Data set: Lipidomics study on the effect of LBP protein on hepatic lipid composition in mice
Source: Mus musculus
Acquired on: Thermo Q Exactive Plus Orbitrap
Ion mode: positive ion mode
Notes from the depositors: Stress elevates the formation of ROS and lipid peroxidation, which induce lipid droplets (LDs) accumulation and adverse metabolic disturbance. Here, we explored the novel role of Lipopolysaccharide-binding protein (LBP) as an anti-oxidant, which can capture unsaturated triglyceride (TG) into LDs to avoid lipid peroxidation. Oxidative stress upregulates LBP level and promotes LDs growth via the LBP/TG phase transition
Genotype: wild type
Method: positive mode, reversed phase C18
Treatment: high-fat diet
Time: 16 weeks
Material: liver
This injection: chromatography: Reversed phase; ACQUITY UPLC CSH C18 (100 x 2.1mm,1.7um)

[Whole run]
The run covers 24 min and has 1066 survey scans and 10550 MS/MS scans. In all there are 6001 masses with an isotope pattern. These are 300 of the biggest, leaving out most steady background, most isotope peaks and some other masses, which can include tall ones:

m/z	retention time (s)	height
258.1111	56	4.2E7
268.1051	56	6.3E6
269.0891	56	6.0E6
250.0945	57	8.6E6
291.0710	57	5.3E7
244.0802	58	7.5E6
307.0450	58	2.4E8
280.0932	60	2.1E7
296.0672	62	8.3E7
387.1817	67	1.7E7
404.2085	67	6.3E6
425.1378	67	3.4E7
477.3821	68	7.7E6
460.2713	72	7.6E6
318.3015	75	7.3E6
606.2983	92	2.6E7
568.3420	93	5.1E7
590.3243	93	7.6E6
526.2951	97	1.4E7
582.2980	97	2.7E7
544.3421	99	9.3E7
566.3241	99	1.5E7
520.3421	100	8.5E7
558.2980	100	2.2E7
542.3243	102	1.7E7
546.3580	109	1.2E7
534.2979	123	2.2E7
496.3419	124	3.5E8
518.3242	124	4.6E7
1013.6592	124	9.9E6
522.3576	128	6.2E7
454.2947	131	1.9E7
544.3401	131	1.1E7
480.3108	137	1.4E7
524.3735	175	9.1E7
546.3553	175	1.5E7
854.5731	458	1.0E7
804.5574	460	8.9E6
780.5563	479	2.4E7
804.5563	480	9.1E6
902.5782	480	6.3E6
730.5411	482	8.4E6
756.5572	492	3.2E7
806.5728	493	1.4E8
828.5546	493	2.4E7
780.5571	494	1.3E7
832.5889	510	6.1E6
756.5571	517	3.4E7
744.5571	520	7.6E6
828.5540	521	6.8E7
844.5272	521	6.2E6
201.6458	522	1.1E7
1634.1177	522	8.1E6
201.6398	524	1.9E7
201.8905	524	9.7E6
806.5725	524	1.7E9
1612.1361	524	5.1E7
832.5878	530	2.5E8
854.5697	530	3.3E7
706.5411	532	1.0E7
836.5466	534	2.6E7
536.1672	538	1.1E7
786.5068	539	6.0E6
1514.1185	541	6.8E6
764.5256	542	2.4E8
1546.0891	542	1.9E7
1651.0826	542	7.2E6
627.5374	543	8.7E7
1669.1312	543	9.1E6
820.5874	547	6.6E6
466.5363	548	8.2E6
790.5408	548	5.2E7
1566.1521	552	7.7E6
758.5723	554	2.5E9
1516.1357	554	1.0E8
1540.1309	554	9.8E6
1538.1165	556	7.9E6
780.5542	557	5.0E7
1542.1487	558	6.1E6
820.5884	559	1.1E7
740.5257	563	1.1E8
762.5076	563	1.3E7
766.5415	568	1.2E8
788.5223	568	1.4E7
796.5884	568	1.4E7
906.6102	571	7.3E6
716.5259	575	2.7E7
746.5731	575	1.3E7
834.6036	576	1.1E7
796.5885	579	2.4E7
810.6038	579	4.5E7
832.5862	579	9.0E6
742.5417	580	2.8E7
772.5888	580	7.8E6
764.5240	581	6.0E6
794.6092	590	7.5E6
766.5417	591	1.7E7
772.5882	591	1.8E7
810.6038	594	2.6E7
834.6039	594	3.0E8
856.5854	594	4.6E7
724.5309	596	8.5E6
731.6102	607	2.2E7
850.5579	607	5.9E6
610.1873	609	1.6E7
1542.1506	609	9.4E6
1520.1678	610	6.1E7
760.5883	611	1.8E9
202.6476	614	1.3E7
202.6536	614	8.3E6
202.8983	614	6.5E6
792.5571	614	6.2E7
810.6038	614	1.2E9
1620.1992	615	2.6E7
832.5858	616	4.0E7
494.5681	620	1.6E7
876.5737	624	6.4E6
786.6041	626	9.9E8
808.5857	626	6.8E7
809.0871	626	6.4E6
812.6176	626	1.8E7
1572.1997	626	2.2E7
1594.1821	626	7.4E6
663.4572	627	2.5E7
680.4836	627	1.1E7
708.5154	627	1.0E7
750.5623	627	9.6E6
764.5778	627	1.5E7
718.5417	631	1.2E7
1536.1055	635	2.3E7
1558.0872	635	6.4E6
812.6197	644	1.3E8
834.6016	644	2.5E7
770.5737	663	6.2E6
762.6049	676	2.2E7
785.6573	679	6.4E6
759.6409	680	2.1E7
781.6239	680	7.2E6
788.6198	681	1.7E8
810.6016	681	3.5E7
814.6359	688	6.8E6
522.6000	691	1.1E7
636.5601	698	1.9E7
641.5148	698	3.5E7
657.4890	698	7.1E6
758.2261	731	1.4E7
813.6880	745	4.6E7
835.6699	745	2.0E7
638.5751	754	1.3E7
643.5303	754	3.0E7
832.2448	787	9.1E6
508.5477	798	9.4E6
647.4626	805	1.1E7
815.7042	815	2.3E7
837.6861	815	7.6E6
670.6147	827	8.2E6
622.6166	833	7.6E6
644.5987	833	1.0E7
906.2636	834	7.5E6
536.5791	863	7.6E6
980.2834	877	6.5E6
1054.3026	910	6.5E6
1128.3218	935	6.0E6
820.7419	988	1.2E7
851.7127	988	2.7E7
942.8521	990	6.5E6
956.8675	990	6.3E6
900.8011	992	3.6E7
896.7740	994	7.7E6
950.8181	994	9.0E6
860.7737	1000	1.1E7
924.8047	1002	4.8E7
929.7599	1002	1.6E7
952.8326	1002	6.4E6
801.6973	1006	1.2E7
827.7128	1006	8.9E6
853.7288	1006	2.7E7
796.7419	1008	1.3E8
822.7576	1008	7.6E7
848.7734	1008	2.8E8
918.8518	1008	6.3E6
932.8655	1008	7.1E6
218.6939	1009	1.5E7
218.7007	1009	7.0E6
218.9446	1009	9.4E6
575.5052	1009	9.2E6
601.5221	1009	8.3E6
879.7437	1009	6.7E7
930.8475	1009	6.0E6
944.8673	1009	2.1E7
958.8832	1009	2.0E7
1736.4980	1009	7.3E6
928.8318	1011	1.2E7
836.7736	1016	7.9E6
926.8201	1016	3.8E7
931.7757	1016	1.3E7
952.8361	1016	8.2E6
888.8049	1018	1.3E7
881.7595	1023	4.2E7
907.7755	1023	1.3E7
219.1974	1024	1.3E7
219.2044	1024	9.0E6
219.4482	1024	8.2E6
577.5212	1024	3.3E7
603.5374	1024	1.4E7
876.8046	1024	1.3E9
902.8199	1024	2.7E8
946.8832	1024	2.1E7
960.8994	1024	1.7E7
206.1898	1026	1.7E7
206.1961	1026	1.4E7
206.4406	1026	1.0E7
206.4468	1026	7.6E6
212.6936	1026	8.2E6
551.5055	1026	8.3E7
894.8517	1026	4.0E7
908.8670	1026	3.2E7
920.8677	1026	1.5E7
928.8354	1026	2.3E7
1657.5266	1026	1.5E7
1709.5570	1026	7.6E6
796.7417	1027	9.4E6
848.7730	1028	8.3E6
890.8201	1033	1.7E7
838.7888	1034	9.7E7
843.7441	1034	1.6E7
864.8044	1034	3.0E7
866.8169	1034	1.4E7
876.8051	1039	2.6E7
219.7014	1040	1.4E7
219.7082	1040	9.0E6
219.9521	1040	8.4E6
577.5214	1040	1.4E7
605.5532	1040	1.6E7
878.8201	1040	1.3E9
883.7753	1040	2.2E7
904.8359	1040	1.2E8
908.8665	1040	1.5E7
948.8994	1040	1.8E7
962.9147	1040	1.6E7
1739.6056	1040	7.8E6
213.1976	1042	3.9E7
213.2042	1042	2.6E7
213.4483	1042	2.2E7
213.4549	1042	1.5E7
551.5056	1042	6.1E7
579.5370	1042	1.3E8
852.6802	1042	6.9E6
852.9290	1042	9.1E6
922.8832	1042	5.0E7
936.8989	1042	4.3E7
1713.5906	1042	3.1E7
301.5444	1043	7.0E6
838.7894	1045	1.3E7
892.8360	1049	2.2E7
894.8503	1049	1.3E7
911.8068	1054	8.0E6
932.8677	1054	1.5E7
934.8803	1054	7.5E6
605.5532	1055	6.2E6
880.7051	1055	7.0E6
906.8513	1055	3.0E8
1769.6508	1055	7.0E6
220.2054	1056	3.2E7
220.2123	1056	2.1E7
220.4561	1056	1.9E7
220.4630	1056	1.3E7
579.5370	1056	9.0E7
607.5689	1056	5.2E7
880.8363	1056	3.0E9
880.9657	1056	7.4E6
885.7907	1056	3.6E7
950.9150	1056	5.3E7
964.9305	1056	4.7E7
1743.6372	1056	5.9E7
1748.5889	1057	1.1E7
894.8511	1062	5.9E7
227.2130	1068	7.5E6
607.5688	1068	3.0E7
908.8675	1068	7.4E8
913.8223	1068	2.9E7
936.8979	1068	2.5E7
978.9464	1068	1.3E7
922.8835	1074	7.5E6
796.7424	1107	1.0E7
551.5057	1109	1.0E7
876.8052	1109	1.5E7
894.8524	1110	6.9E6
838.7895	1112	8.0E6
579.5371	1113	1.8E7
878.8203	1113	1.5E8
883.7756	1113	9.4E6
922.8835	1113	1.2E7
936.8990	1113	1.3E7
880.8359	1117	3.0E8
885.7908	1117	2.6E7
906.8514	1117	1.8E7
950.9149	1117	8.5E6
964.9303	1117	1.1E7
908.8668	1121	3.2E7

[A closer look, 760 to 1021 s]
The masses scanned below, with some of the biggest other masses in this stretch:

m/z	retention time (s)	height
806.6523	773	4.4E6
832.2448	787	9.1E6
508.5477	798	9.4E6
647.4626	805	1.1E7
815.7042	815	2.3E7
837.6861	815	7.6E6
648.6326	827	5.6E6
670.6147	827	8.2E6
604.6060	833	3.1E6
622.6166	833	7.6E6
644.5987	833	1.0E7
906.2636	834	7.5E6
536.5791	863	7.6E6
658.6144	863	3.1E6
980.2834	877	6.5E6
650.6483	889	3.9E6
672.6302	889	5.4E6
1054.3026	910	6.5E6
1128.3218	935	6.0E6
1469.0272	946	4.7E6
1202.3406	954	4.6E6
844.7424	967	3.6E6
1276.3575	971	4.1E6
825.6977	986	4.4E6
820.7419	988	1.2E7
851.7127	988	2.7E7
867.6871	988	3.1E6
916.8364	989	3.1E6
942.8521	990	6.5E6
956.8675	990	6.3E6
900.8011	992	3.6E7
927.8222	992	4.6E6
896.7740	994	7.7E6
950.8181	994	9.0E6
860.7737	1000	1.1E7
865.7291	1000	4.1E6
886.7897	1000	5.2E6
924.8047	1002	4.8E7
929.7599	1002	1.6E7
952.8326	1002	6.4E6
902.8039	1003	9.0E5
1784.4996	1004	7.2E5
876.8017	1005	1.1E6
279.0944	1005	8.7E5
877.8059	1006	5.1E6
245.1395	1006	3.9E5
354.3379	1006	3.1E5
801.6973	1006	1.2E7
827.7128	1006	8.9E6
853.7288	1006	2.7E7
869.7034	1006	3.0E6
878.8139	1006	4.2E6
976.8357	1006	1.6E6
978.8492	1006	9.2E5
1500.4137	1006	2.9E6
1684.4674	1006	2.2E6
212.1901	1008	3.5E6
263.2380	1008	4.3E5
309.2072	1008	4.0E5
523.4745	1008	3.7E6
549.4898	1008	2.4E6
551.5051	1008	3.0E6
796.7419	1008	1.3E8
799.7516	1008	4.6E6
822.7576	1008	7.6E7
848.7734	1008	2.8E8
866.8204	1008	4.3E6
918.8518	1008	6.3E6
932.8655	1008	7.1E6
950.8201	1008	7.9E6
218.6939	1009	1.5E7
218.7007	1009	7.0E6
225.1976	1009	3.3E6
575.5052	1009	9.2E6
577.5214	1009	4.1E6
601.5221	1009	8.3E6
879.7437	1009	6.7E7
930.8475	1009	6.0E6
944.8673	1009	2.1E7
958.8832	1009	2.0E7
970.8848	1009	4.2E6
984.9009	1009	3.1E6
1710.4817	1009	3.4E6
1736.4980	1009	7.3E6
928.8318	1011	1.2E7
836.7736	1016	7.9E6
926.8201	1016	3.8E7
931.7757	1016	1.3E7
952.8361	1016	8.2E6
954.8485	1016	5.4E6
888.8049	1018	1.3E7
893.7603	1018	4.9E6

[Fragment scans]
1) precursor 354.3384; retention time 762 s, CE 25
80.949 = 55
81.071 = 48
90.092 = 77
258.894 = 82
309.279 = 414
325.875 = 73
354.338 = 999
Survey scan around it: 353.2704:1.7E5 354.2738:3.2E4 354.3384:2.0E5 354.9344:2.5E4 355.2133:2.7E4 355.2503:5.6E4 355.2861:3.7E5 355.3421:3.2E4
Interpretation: Fragments with one fitting formula: 90.092 C4H12NO+, 81.071 C6H9+. No confident formula. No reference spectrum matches.

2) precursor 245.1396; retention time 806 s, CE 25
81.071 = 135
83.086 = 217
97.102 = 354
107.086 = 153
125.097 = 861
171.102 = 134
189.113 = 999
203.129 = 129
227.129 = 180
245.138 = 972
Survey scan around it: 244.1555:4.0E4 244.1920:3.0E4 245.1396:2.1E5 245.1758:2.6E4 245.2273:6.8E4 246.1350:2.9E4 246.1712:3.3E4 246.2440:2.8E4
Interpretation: Precursor loses C2H2O to 203.129, C6H10O5 to 83.086. Fragments with one fitting formula: 125.097 C8H13O+, 107.086 C8H11+, 97.102 C7H13+, 83.086 C6H11+, 81.071 C6H9+. No confident formula. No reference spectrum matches.

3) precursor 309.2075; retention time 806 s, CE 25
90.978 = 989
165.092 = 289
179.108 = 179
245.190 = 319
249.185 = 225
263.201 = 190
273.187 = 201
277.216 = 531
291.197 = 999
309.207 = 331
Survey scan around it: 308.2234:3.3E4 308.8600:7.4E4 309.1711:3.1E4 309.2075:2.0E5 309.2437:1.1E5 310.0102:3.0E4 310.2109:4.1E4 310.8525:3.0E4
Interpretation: Ion formula probably C18H29O4+. The call may need more than this one scan. The spectrum may be mixed.

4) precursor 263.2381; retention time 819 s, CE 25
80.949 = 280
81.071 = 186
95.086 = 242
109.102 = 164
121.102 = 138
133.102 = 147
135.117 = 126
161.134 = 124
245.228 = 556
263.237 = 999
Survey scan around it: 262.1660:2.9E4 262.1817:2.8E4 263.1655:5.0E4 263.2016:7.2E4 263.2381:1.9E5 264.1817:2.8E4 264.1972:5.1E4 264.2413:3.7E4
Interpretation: Precursor loses H2O to 245.228. Fragments with one fitting formula: 161.134 C12H17+, 133.102 C10H13+, 121.102 C9H13+, 109.102 C8H13+, 95.086 C7H11+, 81.071 C6H9+. No confident formula. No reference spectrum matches.

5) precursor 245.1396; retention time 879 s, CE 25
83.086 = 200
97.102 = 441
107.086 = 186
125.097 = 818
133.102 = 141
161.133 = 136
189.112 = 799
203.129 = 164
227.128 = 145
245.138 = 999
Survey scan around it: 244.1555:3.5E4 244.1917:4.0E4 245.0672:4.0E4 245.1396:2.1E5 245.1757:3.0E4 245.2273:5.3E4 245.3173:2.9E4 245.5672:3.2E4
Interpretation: Fragments with one fitting formula: 125.097 C8H13O+, 107.086 C8H11+, 97.102 C7H13+, 83.086 C6H11+. No confident formula. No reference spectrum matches. The spectrum may be mixed.

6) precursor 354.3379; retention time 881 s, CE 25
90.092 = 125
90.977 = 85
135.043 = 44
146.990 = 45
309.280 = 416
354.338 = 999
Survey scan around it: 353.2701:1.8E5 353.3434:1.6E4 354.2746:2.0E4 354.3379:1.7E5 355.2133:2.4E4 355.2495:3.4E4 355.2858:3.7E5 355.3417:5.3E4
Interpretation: Composition C22H44NO2+; not identified further.
Peak assignments: 90.092 C4H12NO+; 309.280 C20H37O2+ (loss of C2H7N); 354.338 precursor

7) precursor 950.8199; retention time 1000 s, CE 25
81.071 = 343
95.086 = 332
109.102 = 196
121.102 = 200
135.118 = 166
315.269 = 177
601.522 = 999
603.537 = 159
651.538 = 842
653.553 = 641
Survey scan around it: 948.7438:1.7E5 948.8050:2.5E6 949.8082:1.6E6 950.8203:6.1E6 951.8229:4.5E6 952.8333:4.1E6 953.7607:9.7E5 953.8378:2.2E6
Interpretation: [M+NH4]+ of TG 58:7, C61H104O6 (rule-based lipid annotation).
Peak assignments: 81.071 C6H9+; 95.086 C7H11+; 109.102 C8H13+; 121.102 C9H13+; 135.118 C10H15+; 601.522 C39H69O4+; 603.537 C39H71O4+; 651.538 C43H71O4+; 653.553 C43H73O4+

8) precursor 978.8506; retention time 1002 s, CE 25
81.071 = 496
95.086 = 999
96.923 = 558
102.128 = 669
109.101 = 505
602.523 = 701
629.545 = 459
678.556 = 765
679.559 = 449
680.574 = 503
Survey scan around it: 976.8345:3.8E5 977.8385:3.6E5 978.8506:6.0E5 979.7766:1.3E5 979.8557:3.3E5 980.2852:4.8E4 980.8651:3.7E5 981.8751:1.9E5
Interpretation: Ion formula probably C63H112NO6+.
Peak assignments: 81.071 C6H9+; 95.086 C7H11+; 109.101 C8H13+; 629.545 C40H71NO4+•; 679.559 C44H73NO4+•

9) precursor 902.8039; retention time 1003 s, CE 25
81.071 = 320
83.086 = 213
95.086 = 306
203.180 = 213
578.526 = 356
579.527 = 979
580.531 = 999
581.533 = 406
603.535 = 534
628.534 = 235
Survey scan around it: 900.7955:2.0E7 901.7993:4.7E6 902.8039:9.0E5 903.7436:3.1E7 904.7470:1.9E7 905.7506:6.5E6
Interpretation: Fragments with one fitting formula: 95.086 C7H11+, 83.086 C6H11+, 81.071 C6H9+. No confident formula. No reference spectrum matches.

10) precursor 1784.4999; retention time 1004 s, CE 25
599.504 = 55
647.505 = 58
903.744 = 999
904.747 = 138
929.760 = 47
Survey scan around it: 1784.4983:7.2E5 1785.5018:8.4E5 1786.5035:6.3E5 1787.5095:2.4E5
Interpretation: Composition C114H200NaO12+; not identified further. This ion alone may not settle the call. Much of the strong signal is not assigned to this ion.

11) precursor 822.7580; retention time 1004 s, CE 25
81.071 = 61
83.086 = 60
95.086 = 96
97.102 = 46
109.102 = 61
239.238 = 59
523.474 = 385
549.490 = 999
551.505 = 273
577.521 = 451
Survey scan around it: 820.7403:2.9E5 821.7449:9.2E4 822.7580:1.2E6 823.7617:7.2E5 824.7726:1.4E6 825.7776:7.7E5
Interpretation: Lipid: TG 48:1 (C51H96O6, [M+NH4]+).
Peak assignments: 81.071 C6H9+; 83.086 C6H11+; 95.086 C7H11+; 97.102 C7H13+; 109.102 C8H13+; 239.238 C16H31O+; 523.474 C33H63O4+; 549.490 C35H65O4+; 577.521 C37H69O4+

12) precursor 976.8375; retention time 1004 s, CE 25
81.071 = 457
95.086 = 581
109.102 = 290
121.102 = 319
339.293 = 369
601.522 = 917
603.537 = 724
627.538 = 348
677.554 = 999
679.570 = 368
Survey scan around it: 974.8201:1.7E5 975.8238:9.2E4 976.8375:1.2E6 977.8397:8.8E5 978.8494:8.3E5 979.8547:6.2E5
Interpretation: Ion C63H110NO6+, likely [M+NH4]+ of C63H106O6; structure open. Likely class: Glycerolipids.
Peak assignments: 81.071 C6H9+; 95.086 C7H11+; 109.102 C8H13+; 121.102 C9H13+; 339.293 C21H39O3+; 601.522 C39H69O4+; 627.538 C41H71O4+; 677.554 C45H73O4+; 679.570 C45H75O4+

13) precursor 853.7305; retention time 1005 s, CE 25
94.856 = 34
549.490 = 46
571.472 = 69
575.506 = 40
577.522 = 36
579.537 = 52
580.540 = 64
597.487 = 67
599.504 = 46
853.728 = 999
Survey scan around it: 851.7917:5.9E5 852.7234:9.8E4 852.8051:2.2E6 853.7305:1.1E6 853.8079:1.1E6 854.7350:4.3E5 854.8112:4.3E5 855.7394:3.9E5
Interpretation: Ion formula probably C53H98NaO6+. Likely class: Glycerolipids. The spectrum may be mixed.
Peak assignments: 579.537 C35H72NaO4+; 599.504 C37H68NaO4+; 853.728 precursor

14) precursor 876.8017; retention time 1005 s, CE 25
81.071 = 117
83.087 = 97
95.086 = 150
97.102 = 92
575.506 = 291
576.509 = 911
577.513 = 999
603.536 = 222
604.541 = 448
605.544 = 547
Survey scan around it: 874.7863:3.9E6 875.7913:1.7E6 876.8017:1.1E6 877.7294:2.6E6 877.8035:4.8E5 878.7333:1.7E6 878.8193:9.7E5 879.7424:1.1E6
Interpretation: Composition C55H106NO6+; not identified further.

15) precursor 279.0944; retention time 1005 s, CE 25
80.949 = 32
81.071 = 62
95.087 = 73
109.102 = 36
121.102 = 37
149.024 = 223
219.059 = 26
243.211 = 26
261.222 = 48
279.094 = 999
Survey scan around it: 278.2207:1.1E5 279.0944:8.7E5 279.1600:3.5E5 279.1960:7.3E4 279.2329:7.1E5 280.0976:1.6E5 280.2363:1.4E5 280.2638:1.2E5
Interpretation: Ion formula probably C18H16OP+. The spectrum may be mixed.

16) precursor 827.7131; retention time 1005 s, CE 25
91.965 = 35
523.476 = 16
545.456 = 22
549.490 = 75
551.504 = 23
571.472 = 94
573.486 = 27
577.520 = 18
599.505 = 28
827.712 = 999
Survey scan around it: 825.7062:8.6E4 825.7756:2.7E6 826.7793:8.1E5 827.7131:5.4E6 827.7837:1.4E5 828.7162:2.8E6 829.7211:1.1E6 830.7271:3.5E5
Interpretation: Comes out with scan 11, and the two masses fit one molecule, C51H96O6, as [M+NH4]+ there and [M+Na]+ here. That would make the ion C51H96NaO6+.
Peak assignments: 523.476 C33H63O4+; 545.456 C33H62NaO4+; 549.490 C33H66NaO4+; 551.504 C33H68NaO4+; 571.472 C35H64NaO4+; 577.520 C35H70NaO4+; 599.505 C37H68NaO4+; 827.712 precursor

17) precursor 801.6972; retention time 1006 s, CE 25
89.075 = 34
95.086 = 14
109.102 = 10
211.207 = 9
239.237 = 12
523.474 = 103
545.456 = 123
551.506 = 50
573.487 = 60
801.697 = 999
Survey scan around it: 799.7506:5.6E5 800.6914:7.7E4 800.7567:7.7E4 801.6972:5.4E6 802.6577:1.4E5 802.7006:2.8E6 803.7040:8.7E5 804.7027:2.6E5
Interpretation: Composition C49H94NaO6+; not identified further.

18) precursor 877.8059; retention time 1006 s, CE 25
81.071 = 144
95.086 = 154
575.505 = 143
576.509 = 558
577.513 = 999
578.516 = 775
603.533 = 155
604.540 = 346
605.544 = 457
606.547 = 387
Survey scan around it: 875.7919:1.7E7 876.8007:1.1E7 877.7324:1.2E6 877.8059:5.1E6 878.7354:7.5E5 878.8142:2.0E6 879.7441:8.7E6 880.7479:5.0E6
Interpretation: Composition C55H106NO6+; not identified further. The selected precursor is its M+1 isotope peak.

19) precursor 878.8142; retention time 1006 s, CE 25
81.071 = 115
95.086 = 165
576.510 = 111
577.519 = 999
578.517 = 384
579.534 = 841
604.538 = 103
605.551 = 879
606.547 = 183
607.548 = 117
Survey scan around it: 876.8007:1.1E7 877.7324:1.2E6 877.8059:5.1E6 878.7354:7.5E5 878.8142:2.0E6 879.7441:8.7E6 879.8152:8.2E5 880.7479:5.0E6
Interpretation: Ion formula probably C55H106NO6+. The selected precursor is its M+2 isotope peak.

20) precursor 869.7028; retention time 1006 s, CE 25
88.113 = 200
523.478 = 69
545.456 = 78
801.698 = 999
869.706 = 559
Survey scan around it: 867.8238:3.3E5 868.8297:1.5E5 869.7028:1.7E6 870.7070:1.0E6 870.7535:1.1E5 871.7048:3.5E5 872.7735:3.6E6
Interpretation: Comes out with scan 13, and together they fit one molecule, C53H98O6, as [M+Na]+ there and [M+K]+ here. So this ion is probably C53H98KO6+.

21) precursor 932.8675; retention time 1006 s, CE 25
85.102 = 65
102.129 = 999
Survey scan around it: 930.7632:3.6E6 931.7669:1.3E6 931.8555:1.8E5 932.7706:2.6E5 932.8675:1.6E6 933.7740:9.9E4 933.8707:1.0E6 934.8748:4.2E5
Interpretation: Ion formula probably C59H114NO6+. Likely class: Glycerolipids.
Peak assignments: 85.102 C6H13+

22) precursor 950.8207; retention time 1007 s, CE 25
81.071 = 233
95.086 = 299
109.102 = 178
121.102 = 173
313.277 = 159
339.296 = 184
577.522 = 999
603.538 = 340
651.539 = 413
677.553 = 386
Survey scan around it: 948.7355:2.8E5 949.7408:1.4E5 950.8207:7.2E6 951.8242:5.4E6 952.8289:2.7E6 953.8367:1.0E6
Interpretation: Ion formula probably C59H109NNaO6+. This ion alone may not settle the call.
Peak assignments: 81.071 C6H9+; 95.086 C7H11+; 109.102 C8H13+; 121.102 C9H13+; 313.277 C19H37O3+; 339.296 C24H37N+•; 651.539 C41H72NaO4+; 677.553 C43H74NaO4+

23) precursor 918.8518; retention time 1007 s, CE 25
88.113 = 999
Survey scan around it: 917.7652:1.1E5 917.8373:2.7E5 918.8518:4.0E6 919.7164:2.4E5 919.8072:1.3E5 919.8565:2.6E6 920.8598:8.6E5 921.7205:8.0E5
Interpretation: Composition C58H112NO6+; not identified further. Likely class: Glycerolipids.

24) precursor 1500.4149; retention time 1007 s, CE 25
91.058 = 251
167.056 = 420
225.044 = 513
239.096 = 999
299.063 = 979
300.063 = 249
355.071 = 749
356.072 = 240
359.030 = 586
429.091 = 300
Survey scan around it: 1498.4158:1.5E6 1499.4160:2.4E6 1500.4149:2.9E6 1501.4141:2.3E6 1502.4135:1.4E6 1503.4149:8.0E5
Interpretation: Likely siloxane background ion.

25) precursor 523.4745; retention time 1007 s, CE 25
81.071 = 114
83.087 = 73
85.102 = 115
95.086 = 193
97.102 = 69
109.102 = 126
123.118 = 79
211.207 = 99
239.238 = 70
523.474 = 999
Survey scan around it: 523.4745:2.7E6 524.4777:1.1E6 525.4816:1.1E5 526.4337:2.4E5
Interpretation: Appears at about the same time as scan 11, which has this ion among its fragments, so it may be a piece formed before the scan. From this scan alone: Ion formula probably C33H63O4+.
Peak assignments: 81.071 C6H9+; 83.087 C6H11+; 85.102 C6H13+; 95.086 C7H11+; 97.102 C7H13+; 109.102 C8H13+; 123.118 C9H15+; 211.207 C14H27O+; 523.474 precursor

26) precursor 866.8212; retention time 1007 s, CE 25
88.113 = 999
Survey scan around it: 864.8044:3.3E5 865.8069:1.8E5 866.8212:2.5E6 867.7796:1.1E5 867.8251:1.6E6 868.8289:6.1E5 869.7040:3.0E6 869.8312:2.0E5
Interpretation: Ion formula probably C54H108NO6+.

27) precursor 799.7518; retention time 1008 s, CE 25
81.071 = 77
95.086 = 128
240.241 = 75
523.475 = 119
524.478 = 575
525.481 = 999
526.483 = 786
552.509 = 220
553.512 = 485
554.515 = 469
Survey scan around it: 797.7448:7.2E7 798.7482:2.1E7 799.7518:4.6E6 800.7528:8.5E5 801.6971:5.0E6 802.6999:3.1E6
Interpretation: Ion formula probably C48H99N2O6+. This ion alone may not settle the call.

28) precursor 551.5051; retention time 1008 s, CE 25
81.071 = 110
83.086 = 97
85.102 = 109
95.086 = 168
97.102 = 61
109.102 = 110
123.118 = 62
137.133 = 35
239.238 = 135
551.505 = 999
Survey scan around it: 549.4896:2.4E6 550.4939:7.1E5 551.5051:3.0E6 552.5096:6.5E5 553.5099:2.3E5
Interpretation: Elutes with scan 17, whose fragments include this mass, so it may be a piece broken off in the ion source. From this scan alone: Composition C35H67O4+; not identified further. Likely class: Glycerolipids.
Peak assignments: 81.071 C6H9+; 83.086 C6H11+; 85.102 C6H13+; 95.086 C7H11+; 97.102 C7H13+; 109.102 C8H13+; 123.118 C9H15+; 137.133 C10H17+; 239.238 C16H31O+; 551.505 precursor

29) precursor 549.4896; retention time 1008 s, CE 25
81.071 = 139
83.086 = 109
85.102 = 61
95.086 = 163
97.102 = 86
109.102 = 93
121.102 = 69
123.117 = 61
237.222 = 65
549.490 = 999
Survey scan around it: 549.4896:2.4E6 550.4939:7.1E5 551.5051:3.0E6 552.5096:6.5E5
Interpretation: Elutes with scan 11, whose fragments include this mass, so it may be a piece formed before the scan. Without that clue: Composition C35H65O4+; not identified further. Likely class: Glycerolipids.
Peak assignments: 81.071 C6H9+; 83.086 C6H11+; 85.102 C6H13+; 95.086 C7H11+; 97.102 C7H13+; 109.102 C8H13+; 121.102 C9H13+; 123.117 C9H15+; 549.490 precursor

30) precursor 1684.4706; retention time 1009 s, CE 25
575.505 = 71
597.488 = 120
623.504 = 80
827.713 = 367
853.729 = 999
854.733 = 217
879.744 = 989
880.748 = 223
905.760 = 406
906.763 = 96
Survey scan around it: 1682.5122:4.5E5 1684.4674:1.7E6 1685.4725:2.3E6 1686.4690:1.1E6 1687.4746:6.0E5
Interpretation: Appears at about the same time as scan 13, and together they fit one molecule, C53H98O6, as [M+Na]+ there and [2M+Na]+ here. So this ion is probably C106H196NaO12+.

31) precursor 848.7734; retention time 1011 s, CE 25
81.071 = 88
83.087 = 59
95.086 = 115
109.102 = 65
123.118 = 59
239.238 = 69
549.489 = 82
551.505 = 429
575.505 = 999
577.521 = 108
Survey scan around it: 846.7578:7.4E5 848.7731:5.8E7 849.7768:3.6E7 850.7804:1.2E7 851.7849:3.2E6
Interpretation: Elutes with scan 13, and together they fit one molecule, C53H98O6, as [M+Na]+ there and [M+NH4]+ here. triacylglycerol; TG 50:2; C53H98O6; [M+NH4]+.
Peak assignments: 81.071 C6H9+; 83.087 C6H11+; 95.086 C7H11+; 109.102 C8H13+; 123.118 C9H15+

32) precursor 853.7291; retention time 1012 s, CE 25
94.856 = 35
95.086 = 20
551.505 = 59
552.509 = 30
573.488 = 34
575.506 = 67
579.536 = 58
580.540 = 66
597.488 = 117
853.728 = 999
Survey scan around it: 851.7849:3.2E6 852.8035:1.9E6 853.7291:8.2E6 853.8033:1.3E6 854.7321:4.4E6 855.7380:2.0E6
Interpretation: Comes out with scan 31, and the two masses fit one molecule, C53H98O6, as [M+NH4]+ there and [M+Na]+ here. So this ion is probably C53H98NaO6+.
Peak assignments: 95.086 C7H11+; 551.505 C33H68NaO4+; 573.488 C35H66NaO4+; 575.506 C35H68NaO4+; 579.536 C35H72NaO4+; 597.488 C37H66NaO4+; 853.728 precursor

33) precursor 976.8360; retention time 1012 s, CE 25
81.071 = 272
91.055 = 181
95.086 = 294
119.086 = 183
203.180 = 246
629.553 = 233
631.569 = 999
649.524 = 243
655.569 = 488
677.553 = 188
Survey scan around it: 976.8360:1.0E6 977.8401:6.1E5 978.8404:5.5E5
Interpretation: Ion formula probably C63H110NO6+.
Peak assignments: 81.071 C6H9+; 91.055 C7H7+; 95.086 C7H11+; 119.086 C9H11+; 203.180 C15H23+; 631.569 C41H75O4+; 649.524 C43H69O4+; 655.569 C43H75O4+; 677.553 C45H73O4+

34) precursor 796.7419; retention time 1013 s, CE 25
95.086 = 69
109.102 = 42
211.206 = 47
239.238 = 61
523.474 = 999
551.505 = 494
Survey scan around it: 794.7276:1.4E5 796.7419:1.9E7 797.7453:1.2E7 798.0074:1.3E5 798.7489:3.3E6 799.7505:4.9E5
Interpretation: Lipid: TG 46:0 (C49H94O6, [M+NH4]+).
Peak assignments: 95.086 C7H11+; 109.102 C8H13+; 211.206 C14H27O+; 239.238 C16H31O+

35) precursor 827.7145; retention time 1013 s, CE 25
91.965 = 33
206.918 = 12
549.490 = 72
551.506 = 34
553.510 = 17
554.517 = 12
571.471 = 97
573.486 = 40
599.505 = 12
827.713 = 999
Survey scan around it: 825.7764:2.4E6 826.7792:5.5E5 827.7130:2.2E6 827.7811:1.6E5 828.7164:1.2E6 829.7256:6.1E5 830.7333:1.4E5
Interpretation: Elutes with scan 11, and together they fit one molecule, C51H96O6, as [M+NH4]+ there and [M+Na]+ here. That would make the ion C51H96NaO6+.

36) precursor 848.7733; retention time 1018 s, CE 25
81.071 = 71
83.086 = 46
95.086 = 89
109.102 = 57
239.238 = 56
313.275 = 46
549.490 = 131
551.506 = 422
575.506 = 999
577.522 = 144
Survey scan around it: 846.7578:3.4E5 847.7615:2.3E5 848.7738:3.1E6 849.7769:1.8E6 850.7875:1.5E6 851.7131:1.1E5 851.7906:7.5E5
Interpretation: This mass peaks at the same time as that of scan 13, and together they fit one molecule, C53H98O6, as [M+Na]+ there and [M+NH4]+ here. triacylglycerol; TG 50:2; C53H98O6; [M+NH4]+.
Peak assignments: 81.071 C6H9+; 83.086 C6H11+; 95.086 C7H11+; 109.102 C8H13+; 239.238 C16H31O+; 313.275 C19H37O3+; 551.506 C35H67O4+; 577.522 C37H69O4+

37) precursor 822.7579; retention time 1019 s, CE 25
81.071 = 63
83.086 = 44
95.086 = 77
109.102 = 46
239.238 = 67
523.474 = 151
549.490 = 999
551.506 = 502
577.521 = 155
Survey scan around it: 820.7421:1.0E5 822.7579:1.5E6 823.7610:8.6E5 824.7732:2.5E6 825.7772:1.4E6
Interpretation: triacylglycerol; TG 48:1; C51H96O6; [M+NH4]+.
Peak assignments: 81.071 C6H9+; 83.086 C6H11+; 95.086 C7H11+; 109.102 C8H13+; 239.238 C16H31O+; 523.474 C33H63O4+; 549.490 C35H65O4+; 551.506 C35H67O4+

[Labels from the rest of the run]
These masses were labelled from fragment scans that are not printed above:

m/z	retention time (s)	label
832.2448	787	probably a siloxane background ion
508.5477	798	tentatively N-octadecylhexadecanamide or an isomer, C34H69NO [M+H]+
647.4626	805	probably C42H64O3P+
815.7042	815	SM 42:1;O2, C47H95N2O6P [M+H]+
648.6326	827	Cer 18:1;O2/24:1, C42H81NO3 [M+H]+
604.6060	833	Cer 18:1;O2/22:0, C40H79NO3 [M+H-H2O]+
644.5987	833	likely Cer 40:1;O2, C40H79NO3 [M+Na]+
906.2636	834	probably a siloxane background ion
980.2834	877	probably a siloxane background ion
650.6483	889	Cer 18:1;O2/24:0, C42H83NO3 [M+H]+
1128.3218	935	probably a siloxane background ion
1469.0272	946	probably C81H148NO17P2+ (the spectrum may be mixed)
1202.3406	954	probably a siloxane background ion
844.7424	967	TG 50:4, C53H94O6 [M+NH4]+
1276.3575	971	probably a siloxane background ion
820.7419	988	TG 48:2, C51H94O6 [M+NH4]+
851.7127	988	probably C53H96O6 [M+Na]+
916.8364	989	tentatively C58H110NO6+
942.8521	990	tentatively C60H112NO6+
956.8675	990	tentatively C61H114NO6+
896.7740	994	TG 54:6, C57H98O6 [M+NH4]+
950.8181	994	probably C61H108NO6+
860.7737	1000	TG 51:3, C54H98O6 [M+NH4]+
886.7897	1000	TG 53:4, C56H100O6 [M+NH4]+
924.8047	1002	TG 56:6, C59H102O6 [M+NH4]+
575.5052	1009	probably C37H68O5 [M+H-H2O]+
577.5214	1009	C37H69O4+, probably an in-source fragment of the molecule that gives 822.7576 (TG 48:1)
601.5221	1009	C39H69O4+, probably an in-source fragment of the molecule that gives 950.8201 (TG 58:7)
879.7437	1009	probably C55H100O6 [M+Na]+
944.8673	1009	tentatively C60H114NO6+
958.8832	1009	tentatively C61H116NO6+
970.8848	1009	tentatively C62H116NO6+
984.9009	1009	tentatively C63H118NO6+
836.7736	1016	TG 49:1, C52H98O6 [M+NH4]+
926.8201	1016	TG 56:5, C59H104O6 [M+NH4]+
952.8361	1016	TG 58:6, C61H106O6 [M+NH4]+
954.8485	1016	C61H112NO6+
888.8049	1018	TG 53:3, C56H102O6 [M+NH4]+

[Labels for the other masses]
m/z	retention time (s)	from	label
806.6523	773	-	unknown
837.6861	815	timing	probably [M+Na]+ of the molecule that gives 815.7042 (SM 42:1;O2)
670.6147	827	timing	probably [M+Na]+ of the molecule that gives 648.6326 (Cer 18:1;O2/24:1)
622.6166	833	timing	probably [M+H]+ of the molecule that gives 644.5987 (likely Cer 40:1;O2)
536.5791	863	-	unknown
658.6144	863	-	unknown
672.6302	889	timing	probably [M+Na]+ of the molecule that gives 650.6483 (Cer 18:1;O2/24:0)
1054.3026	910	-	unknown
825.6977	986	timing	probably [M+Na]+ of the molecule that gives 820.7419 (TG 48:2)
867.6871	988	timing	probably [M+K]+ of the molecule that gives 851.7127 (C53H96O6)
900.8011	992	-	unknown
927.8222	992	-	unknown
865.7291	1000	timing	probably [M+Na]+ of the molecule that gives 860.7737 (TG 51:3)
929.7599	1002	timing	probably [M+Na]+ of the molecule that gives 924.8047 (TG 56:6)
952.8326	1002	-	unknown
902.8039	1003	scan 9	unknown
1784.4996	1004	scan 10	probably C114H200NaO12+ (the spectrum may be mixed)
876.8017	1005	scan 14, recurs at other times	probably C55H106NO6+ (perhaps background, or a peak's tail)
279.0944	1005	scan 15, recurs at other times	tentatively C18H16OP+ (the spectrum may be mixed) (perhaps background, or a peak's tail)
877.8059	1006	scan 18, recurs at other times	perhaps an isotope peak of C55H106NO6+ (perhaps background, or a peak's tail)
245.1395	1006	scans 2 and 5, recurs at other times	unknown (perhaps background, or a peak's tail)
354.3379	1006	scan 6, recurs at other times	C22H44NO2+ (perhaps background, or a peak's tail)
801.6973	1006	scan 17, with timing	probably [M+Na]+ of the molecule that gives 796.7419 (TG 46:0)
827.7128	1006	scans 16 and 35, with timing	probably [M+Na]+ of the molecule that gives 822.7576 (TG 48:1)
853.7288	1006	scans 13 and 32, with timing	probably [M+Na]+ of the molecule that gives 848.7734 (TG 50:2)
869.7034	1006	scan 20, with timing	probably [M+K]+ of the molecule that gives 848.7734 (TG 50:2)
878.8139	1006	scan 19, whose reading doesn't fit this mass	unknown
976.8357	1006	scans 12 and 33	probably C63H106O6 [M+NH4]+
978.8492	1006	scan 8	tentatively C63H112NO6+
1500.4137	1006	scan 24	probably a siloxane background ion
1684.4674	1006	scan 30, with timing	probably [2M+Na]+ of the molecule that gives 848.7734 (TG 50:2)
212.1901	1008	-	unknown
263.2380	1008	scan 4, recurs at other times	unknown (perhaps background, or a peak's tail)
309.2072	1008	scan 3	tentatively C18H29O4+ (the spectrum may be mixed)
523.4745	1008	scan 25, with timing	C33H63O4+, probably an in-source fragment of the molecule that gives 822.7576 (TG 48:1)
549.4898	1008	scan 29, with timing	C35H65O4+, probably an in-source fragment of the molecule that gives 822.7576 (TG 48:1)
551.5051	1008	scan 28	C35H67O4+
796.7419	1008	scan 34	TG 46:0, C49H94O6 [M+NH4]+
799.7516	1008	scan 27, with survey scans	probably an isotope peak of 796.7419, and not the ion that its scan alone suggests
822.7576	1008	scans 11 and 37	TG 48:1, C51H96O6 [M+NH4]+
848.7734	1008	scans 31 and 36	TG 50:2, C53H98O6 [M+NH4]+
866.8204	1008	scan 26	tentatively C54H108NO6+
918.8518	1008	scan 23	C58H112NO6+
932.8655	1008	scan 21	tentatively C59H114NO6+
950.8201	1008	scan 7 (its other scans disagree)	TG 58:7, C61H104O6 [M+NH4]+
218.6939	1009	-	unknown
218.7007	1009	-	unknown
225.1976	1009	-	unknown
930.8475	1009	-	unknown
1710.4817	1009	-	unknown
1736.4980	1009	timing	probably [2M+Na]+ of the molecule that gives 879.7437 (C55H100O6)
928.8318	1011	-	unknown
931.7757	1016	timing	probably [M+Na]+ of the molecule that gives 926.8201 (TG 56:5)
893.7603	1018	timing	probably [M+Na]+ of the molecule that gives 888.8049 (TG 53:3)

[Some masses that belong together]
- At 815 s, 2 masses probably come from one molecule, SM 42:1;O2 (C47H95N2O6P): 815.7042 [M+H]+ and 837.6861 [M+Na]+.
- At 827 s, 2 masses probably come from one molecule, Cer 18:1;O2/24:1 (C42H81NO3): 648.6326 [M+H]+ and 670.6147 [M+Na]+.
- At 833 s, 2 masses probably come from one molecule, likely Cer 40:1;O2 (C40H79NO3): 644.5987 [M+Na]+ and 622.6166 [M+H]+.
- At 889 s, 2 masses probably come from one molecule, Cer 18:1;O2/24:0 (C42H83NO3): 650.6483 [M+H]+ and 672.6302 [M+Na]+.
- At 988 s, 2 masses probably come from one molecule, TG 48:2 (C51H94O6): 820.7419 [M+NH4]+ and 825.6977 [M+Na]+.
- At 988 s, 2 masses probably come from one molecule, C53H96O6: 851.7127 [M+Na]+ and 867.6871 [M+K]+.
- At 1000 s, 2 masses probably come from one molecule, TG 51:3 (C54H98O6): 860.7737 [M+NH4]+ and 865.7291 [M+Na]+.
- At 1002 s, 2 masses probably come from one molecule, TG 56:6 (C59H102O6): 924.8047 [M+NH4]+ and 929.7599 [M+Na]+.
- At 1008 s, 4 masses probably come from one molecule, TG 50:2 (C53H98O6): 848.7734 [M+NH4]+, 853.7288 [M+Na]+, 869.7034 [M+K]+ and 1684.4674 [2M+Na]+.
- At 1008 s, 2 masses probably come from one molecule, TG 46:0 (C49H94O6): 796.7419 [M+NH4]+ and 801.6973 [M+Na]+.
- At 1008 s, 5 masses probably come from one molecule, TG 48:1 (C51H96O6): 822.7576 [M+NH4]+, 827.7128 [M+Na]+, 523.4745 fragment, 549.4898 fragment and 577.5214 fragment.
- At 1008 s, 2 masses probably come from one molecule, TG 58:7 (C61H104O6): 950.8201 [M+NH4]+ and 601.5221 fragment.
- At 1009 s, 2 masses probably come from one molecule, C55H100O6: 879.7437 [M+Na]+ and 1736.4980 [2M+Na]+.
- At 1016 s, 2 masses probably come from one molecule, TG 56:5 (C59H104O6): 926.8201 [M+NH4]+ and 931.7757 [M+Na]+.
- At 1018 s, 2 masses probably come from one molecule, TG 53:3 (C56H102O6): 888.8049 [M+NH4]+ and 893.7603 [M+Na]+.